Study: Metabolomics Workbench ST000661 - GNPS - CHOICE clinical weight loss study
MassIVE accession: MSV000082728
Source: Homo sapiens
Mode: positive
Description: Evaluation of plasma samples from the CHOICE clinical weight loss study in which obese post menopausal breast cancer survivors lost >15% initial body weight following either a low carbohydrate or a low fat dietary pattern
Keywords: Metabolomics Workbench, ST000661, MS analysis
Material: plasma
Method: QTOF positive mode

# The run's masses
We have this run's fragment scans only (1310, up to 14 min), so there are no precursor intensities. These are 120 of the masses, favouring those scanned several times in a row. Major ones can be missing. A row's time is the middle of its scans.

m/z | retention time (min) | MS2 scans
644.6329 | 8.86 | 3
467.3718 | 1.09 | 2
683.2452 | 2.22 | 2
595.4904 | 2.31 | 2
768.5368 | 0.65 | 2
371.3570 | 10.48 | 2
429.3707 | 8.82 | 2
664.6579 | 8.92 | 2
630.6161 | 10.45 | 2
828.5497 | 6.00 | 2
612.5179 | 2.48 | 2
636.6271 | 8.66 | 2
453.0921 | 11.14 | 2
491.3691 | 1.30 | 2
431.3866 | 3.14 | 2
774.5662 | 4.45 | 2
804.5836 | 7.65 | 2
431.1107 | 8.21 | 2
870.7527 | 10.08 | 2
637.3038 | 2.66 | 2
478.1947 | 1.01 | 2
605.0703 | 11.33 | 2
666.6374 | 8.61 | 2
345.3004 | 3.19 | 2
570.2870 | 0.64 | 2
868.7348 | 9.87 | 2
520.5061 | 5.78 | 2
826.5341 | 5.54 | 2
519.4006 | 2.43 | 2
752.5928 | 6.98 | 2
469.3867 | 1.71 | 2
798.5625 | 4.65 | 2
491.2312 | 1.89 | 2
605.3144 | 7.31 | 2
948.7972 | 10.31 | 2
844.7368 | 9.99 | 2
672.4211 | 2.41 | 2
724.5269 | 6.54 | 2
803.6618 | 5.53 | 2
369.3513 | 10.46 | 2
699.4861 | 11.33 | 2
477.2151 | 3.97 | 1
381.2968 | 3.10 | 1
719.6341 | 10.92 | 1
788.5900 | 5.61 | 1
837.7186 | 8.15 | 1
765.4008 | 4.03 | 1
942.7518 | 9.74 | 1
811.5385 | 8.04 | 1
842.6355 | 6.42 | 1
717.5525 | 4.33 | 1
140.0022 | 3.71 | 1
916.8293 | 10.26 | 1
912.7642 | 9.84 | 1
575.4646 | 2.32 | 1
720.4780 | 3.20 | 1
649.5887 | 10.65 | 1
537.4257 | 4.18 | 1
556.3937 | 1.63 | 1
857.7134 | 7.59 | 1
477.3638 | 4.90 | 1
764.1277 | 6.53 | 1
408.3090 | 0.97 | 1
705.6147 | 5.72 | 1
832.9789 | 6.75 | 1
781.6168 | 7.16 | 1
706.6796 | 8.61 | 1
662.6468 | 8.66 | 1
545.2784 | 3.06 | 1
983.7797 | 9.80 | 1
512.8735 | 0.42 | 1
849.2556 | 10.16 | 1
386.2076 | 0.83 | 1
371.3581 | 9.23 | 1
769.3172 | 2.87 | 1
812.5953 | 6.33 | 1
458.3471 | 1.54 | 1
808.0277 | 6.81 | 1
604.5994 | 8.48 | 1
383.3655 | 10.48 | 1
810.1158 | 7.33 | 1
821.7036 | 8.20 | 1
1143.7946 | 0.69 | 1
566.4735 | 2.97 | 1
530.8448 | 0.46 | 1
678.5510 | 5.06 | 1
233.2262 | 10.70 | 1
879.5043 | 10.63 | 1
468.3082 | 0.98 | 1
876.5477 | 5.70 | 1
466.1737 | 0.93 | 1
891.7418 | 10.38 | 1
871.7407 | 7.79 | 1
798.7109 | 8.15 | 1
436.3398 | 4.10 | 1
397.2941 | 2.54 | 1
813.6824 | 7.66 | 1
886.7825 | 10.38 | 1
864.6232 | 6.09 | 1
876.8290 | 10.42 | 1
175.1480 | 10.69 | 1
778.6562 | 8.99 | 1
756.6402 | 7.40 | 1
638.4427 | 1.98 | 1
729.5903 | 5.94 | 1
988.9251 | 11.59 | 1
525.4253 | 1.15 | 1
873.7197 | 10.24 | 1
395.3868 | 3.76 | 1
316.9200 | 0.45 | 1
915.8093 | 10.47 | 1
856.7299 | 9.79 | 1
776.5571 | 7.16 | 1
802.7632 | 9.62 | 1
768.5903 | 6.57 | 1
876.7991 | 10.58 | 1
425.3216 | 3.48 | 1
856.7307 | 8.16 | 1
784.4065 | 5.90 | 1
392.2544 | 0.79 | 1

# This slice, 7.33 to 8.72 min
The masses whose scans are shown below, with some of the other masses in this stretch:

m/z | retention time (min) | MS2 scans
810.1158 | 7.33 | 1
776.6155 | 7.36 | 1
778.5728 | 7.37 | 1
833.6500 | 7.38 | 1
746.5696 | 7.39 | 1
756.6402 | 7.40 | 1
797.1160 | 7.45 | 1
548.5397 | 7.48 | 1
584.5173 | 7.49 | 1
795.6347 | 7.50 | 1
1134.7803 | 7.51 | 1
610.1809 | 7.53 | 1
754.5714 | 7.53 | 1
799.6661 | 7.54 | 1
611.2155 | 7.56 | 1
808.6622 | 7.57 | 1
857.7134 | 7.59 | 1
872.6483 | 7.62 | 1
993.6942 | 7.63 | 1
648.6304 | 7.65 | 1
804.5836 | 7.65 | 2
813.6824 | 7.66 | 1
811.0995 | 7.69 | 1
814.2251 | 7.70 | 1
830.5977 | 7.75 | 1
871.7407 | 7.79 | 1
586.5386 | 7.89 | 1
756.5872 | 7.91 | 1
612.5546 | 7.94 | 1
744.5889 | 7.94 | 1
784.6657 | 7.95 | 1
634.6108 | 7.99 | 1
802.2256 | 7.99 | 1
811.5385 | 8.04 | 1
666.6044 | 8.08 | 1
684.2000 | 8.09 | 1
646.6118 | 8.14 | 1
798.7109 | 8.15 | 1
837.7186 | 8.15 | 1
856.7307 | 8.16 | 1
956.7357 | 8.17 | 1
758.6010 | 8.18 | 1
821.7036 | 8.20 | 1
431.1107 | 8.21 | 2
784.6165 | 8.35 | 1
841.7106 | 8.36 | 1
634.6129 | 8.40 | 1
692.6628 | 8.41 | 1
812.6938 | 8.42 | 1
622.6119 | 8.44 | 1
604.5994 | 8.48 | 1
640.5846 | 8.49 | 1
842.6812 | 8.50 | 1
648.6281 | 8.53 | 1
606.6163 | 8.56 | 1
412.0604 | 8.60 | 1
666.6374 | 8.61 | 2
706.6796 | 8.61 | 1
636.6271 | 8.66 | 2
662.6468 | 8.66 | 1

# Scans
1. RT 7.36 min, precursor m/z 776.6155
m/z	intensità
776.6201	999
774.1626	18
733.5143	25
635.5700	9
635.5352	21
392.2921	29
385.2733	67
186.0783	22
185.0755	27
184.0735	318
Lipid: PC 35:0 (C43H86NO8P, [M+H]+).
Assigned peaks: m/z 776.6201 C43H87NO8P+ precursor; m/z 392.2921 C20H43NO4P+; m/z 184.0735 C5H15NO4P+

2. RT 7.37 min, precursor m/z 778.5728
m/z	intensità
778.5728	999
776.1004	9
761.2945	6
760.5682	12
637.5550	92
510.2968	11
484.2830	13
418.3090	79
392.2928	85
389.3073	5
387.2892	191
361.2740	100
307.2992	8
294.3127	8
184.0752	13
The ion is C45H81NO7P+.
Assigned peaks: m/z 778.5728 C45H81NO7P+ precursor; m/z 760.5682 C45H79NO6P+ (loss of H2O); m/z 510.2968 C27H45NO6P+; m/z 484.2830 C25H43NO6P+; m/z 418.3090 C22H45NO4P+; m/z 392.2928 C20H43NO4P+; m/z 387.2892 C25H39O3+; m/z 361.2740 C23H37O3+; m/z 184.0752 C12H10NO+

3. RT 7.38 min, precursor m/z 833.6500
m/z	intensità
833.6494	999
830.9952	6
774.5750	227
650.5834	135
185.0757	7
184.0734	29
Likely the lipid SM 42:3;O2 (C47H91N2O6P, [M+Na]+).
Assigned peaks: m/z 833.6494 C47H91N2NaO6P+ precursor; m/z 774.5750 C44H82NNaO6P+ (loss of C3H9N)

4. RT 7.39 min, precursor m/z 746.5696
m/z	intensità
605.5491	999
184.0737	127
The ion is C41H81NO8P+. Likely class: Glycerophospholipids.
Assigned peaks: m/z 605.5491 C39H73O4+ (loss of C2H8NO4P); m/z 184.0737 C5H15NO4P+

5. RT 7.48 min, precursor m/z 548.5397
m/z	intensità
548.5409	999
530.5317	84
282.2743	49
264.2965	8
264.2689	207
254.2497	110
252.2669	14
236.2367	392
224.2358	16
Lipid: Cer 36:1;O2 (C36H71NO3, [M+H-H2O]+).
Assigned peaks: m/z 548.5409 C36H70NO2+ precursor; m/z 530.5317 C36H68NO+ (loss of H2O); m/z 264.2689 C18H34N+; m/z 236.2367 C16H30N+

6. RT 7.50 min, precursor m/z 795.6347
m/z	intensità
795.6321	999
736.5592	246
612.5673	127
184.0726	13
Ion C44H89N2NaO6P+, likely [M+Na]+ of C44H89N2O6P; structure open. Likely class: Sphingolipids.
Assigned peaks: m/z 795.6321 C44H89N2NaO6P+ precursor; m/z 736.5592 C41H80NNaO6P+ (loss of C3H9N)

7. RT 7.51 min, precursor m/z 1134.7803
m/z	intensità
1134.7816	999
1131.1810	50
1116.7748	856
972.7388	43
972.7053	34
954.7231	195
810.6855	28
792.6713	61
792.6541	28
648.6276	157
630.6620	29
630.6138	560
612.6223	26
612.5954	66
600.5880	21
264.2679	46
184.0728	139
Neutral losses: H2O to 1116.7748, C6H12O6 to 954.7231. No formula scored well. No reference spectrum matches.

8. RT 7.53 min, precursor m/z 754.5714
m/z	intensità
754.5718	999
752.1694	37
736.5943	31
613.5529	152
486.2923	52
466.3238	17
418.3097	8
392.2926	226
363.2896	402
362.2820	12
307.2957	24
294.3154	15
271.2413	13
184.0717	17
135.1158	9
A weak lead: PE O-38:4, C43H80NO7P, [M+H]+.
Assigned peaks: m/z 754.5718 C43H81NO7P+ precursor; m/z 392.2926 C20H43NO4P+; m/z 363.2896 C23H39O3+

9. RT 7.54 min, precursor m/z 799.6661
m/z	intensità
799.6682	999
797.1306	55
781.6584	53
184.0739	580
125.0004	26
SM 41:2;O2, C46H91N2O6P, [M+H]+; sphingomyelin by its class-specific fragments.
Assigned peaks: m/z 799.6682 C46H92N2O6P+ precursor; m/z 781.6584 C46H90N2O5P+ (loss of H2O); m/z 184.0739 C5H15NO4P+; m/z 125.0004 C2H6O4P+

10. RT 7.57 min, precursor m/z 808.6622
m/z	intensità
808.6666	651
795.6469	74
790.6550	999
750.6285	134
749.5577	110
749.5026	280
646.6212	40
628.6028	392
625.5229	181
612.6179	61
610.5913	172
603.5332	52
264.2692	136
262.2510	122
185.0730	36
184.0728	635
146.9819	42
Neutral losses: H2O to 790.6550, C6H12O6 to 628.6028. No formula scored well. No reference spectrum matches.

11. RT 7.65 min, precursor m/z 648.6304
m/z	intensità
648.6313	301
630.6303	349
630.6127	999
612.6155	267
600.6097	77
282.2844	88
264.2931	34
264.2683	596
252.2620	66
Tentative composition C42H82NO3+. This ion alone may not settle the call.

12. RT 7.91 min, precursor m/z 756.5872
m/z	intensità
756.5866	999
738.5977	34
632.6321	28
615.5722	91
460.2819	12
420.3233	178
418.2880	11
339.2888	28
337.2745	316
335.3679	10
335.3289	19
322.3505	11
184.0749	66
Neutral losses: C2H8NO4P to 615.5722. No formula scored well. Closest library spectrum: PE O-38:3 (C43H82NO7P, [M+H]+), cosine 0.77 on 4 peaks; too weak to name it.

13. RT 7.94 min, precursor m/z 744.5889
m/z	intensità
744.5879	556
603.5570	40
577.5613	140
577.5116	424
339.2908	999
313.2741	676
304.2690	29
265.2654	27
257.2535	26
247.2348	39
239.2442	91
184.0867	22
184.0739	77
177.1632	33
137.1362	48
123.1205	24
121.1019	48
Tentative composition C42H83NO7P+. Likely class: Glycerophospholipids.
Assigned peaks: m/z 744.5879 C42H83NO7P+ precursor; m/z 577.5613 C41H71N+•; m/z 339.2908 C21H39O3+; m/z 313.2741 C19H37O3+; m/z 184.0739 C5H15NO4P+; m/z 121.1019 C9H13+

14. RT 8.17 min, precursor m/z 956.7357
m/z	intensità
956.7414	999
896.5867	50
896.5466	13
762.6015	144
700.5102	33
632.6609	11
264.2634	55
A weak lead: Hex2Cer 42:1;O2, C54H103NO13, [M+H-H2O]+.
Assigned peaks: m/z 956.7414 C54H102NO12+ precursor; m/z 762.6015 C46H82O8+•; m/z 700.5102 C39H72O10+•

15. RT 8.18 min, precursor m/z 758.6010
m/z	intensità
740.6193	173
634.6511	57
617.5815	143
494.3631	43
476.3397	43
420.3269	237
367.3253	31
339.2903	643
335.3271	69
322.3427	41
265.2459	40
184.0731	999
The ion is C43H85NO7P+.
Assigned peaks: m/z 634.6511 C42H84NO2+ (loss of CHO5P); m/z 494.3631 C25H53NO6P+; m/z 339.2903 C21H39O3+; m/z 184.0731 C5H15NO4P+

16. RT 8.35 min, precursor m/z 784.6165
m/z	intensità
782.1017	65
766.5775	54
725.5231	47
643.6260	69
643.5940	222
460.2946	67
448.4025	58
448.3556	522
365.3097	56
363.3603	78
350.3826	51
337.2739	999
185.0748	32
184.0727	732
The ion is C45H87NO7P+.
Assigned peaks: m/z 448.3556 C24H51NO4P+; m/z 337.2739 C21H37O3+; m/z 184.0727 C5H15NO4P+

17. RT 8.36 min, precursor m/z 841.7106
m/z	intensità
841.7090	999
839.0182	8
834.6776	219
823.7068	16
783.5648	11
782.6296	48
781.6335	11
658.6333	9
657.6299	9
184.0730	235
Level 3: SM 44:2;O2 | C49H97N2O6P | [M+H]+.
Assigned peaks: m/z 841.7090 C49H98N2O6P+ precursor; m/z 823.7068 C49H96N2O5P+ (loss of H2O); m/z 184.0730 C5H15NO4P+

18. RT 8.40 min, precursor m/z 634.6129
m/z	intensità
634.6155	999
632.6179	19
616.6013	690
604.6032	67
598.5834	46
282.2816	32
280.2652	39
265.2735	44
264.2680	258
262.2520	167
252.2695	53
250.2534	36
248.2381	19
Cer 41:2;O2, C41H79NO3, [M+H]+; ceramide by its class-specific fragments.
Assigned peaks: m/z 634.6155 C41H80NO3+ precursor; m/z 616.6013 C41H78NO2+ (loss of H2O); m/z 604.6032 C40H78NO2+ (loss of CH2O); m/z 280.2652 C18H34NO+; m/z 264.2680 C18H34N+; m/z 252.2695 C17H34N+; m/z 250.2534 C17H32N+

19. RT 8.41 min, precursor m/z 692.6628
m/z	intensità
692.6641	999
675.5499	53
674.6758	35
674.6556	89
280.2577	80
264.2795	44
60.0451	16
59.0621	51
Neutral losses: H2O to 674.6556. By mass alone: 60.0451 C2H6NO+. No formula scored well. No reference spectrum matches.

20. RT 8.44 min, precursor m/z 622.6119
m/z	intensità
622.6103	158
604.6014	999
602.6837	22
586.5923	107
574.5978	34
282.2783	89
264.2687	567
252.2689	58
ceramide; Cer 18:1;O2/22:0; C40H79NO3; [M+H]+.
Assigned peaks: m/z 622.6103 C40H80NO3+ precursor; m/z 604.6014 C40H78NO2+ (loss of H2O); m/z 586.5923 C40H76NO+ (loss of 2 H2O); m/z 282.2783 C18H36NO+; m/z 264.2687 C18H34N+; m/z 252.2689 C17H34N+

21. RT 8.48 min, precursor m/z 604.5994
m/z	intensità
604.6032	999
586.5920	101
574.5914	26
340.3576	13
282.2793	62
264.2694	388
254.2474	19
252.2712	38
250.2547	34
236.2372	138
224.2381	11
Comes out with scan 20, and together they fit one molecule, C40H79NO3, as [M+H]+ there and [M+H-H2O]+ here. That would make the ion C40H78NO2+.
Assigned peaks: m/z 604.6032 C40H78NO2+ precursor; m/z 586.5920 C40H76NO+ (loss of H2O); m/z 574.5914 C39H76NO+ (loss of CH2O); m/z 282.2793 C18H36NO+; m/z 264.2694 C18H34N+; m/z 254.2474 C16H32NO+; m/z 236.2372 C16H30N+

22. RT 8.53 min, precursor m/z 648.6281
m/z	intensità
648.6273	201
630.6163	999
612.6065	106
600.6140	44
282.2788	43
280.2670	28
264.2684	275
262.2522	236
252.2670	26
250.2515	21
The ion is C42H82NO3+.
Assigned peaks: m/z 648.6273 C42H82NO3+ precursor; m/z 630.6163 C42H80NO2+ (loss of H2O); m/z 612.6065 C42H78NO+ (loss of 2 H2O); m/z 282.2788 C18H36NO+; m/z 264.2684 C18H34N+; m/z 262.2522 C18H32N+

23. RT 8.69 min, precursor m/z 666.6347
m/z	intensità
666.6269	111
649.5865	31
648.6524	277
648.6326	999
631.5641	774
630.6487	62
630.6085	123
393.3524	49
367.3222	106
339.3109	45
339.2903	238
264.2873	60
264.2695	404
A weak lead: Cer 42:1;O3, C42H83NO4, [M+H]+. This scan alone may not settle the call.
Assigned peaks: m/z 648.6326 C42H82NO3+ (loss of H2O); m/z 367.3222 C23H43O3+; m/z 339.2903 C21H39O3+; m/z 264.2695 C18H34N+

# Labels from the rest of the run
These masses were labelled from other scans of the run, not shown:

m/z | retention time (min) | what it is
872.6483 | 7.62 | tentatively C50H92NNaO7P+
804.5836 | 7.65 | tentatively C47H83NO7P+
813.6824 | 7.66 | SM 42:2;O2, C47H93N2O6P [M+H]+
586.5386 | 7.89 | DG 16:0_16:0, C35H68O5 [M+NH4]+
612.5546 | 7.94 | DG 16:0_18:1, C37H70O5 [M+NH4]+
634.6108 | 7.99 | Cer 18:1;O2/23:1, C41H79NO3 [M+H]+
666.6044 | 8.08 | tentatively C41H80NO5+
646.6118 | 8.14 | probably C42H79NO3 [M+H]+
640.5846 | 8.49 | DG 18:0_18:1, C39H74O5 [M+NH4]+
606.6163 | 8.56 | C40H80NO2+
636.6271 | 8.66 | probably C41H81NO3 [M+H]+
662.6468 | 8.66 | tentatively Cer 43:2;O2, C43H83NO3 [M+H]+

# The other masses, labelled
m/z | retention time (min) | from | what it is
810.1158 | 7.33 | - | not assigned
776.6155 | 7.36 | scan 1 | PC 35:0, C43H86NO8P [M+H]+
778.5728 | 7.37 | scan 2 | C45H81NO7P+
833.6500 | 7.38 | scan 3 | likely SM 42:3;O2, C47H91N2O6P [M+Na]+
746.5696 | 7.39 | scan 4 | C41H81NO8P+
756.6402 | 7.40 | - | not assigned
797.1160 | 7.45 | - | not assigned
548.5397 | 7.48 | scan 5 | Cer 36:1;O2, C36H71NO3 [M+H-H2O]+
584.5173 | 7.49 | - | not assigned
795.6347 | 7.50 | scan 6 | probably C44H89N2O6P [M+Na]+
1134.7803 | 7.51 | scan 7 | not assigned
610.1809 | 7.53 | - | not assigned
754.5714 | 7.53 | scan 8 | tentatively PE O-38:4, C43H80NO7P [M+H]+
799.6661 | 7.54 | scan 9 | SM 41:2;O2, C46H91N2O6P [M+H]+
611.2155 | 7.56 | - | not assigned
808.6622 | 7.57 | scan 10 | not assigned
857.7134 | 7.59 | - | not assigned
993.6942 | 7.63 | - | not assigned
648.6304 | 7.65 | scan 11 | tentatively C42H82NO3+
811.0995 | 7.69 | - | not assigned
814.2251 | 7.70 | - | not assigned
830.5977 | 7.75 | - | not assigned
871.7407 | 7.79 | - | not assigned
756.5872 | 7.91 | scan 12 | not assigned
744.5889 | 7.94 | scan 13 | tentatively C42H83NO7P+
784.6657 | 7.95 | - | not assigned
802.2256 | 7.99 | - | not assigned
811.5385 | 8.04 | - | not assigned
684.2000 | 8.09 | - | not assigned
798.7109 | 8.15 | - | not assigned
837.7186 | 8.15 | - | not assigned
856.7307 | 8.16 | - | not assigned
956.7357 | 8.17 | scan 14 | tentatively Hex2Cer 42:1;O2, C54H103NO13 [M+H-H2O]+
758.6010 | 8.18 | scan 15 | C43H85NO7P+
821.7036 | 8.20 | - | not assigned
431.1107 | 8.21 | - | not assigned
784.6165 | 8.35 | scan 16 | C45H87NO7P+
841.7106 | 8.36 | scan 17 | SM 44:2;O2, C49H97N2O6P [M+H]+
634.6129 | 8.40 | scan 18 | Cer 41:2;O2, C41H79NO3 [M+H]+
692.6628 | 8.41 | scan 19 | not assigned
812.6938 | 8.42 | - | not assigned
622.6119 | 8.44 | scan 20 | Cer 18:1;O2/22:0, C40H79NO3 [M+H]+
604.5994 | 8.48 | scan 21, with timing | probably [M+H-H2O]+ of the molecule that gives 622.6119 (Cer 18:1;O2/22:0)
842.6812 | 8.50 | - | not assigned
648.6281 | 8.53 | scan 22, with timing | probably [M+H-H2O]+ of the molecule that gives 666.6374 (tentatively Cer 42:1;O3)
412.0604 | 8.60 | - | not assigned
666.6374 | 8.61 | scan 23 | tentatively Cer 42:1;O3, C42H83NO4 [M+H]+
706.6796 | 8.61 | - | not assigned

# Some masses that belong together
- At 8.44 min, 2 masses probably come from one molecule, Cer 18:1;O2/22:0 (C40H79NO3): 622.6119 [M+H]+ and 604.5994 [M+H-H2O]+.
- At 8.61 min, 2 masses probably come from one molecule, tentatively Cer 42:1;O3 (C42H83NO4): 666.6374 [M+H]+ and 648.6281 [M+H-H2O]+.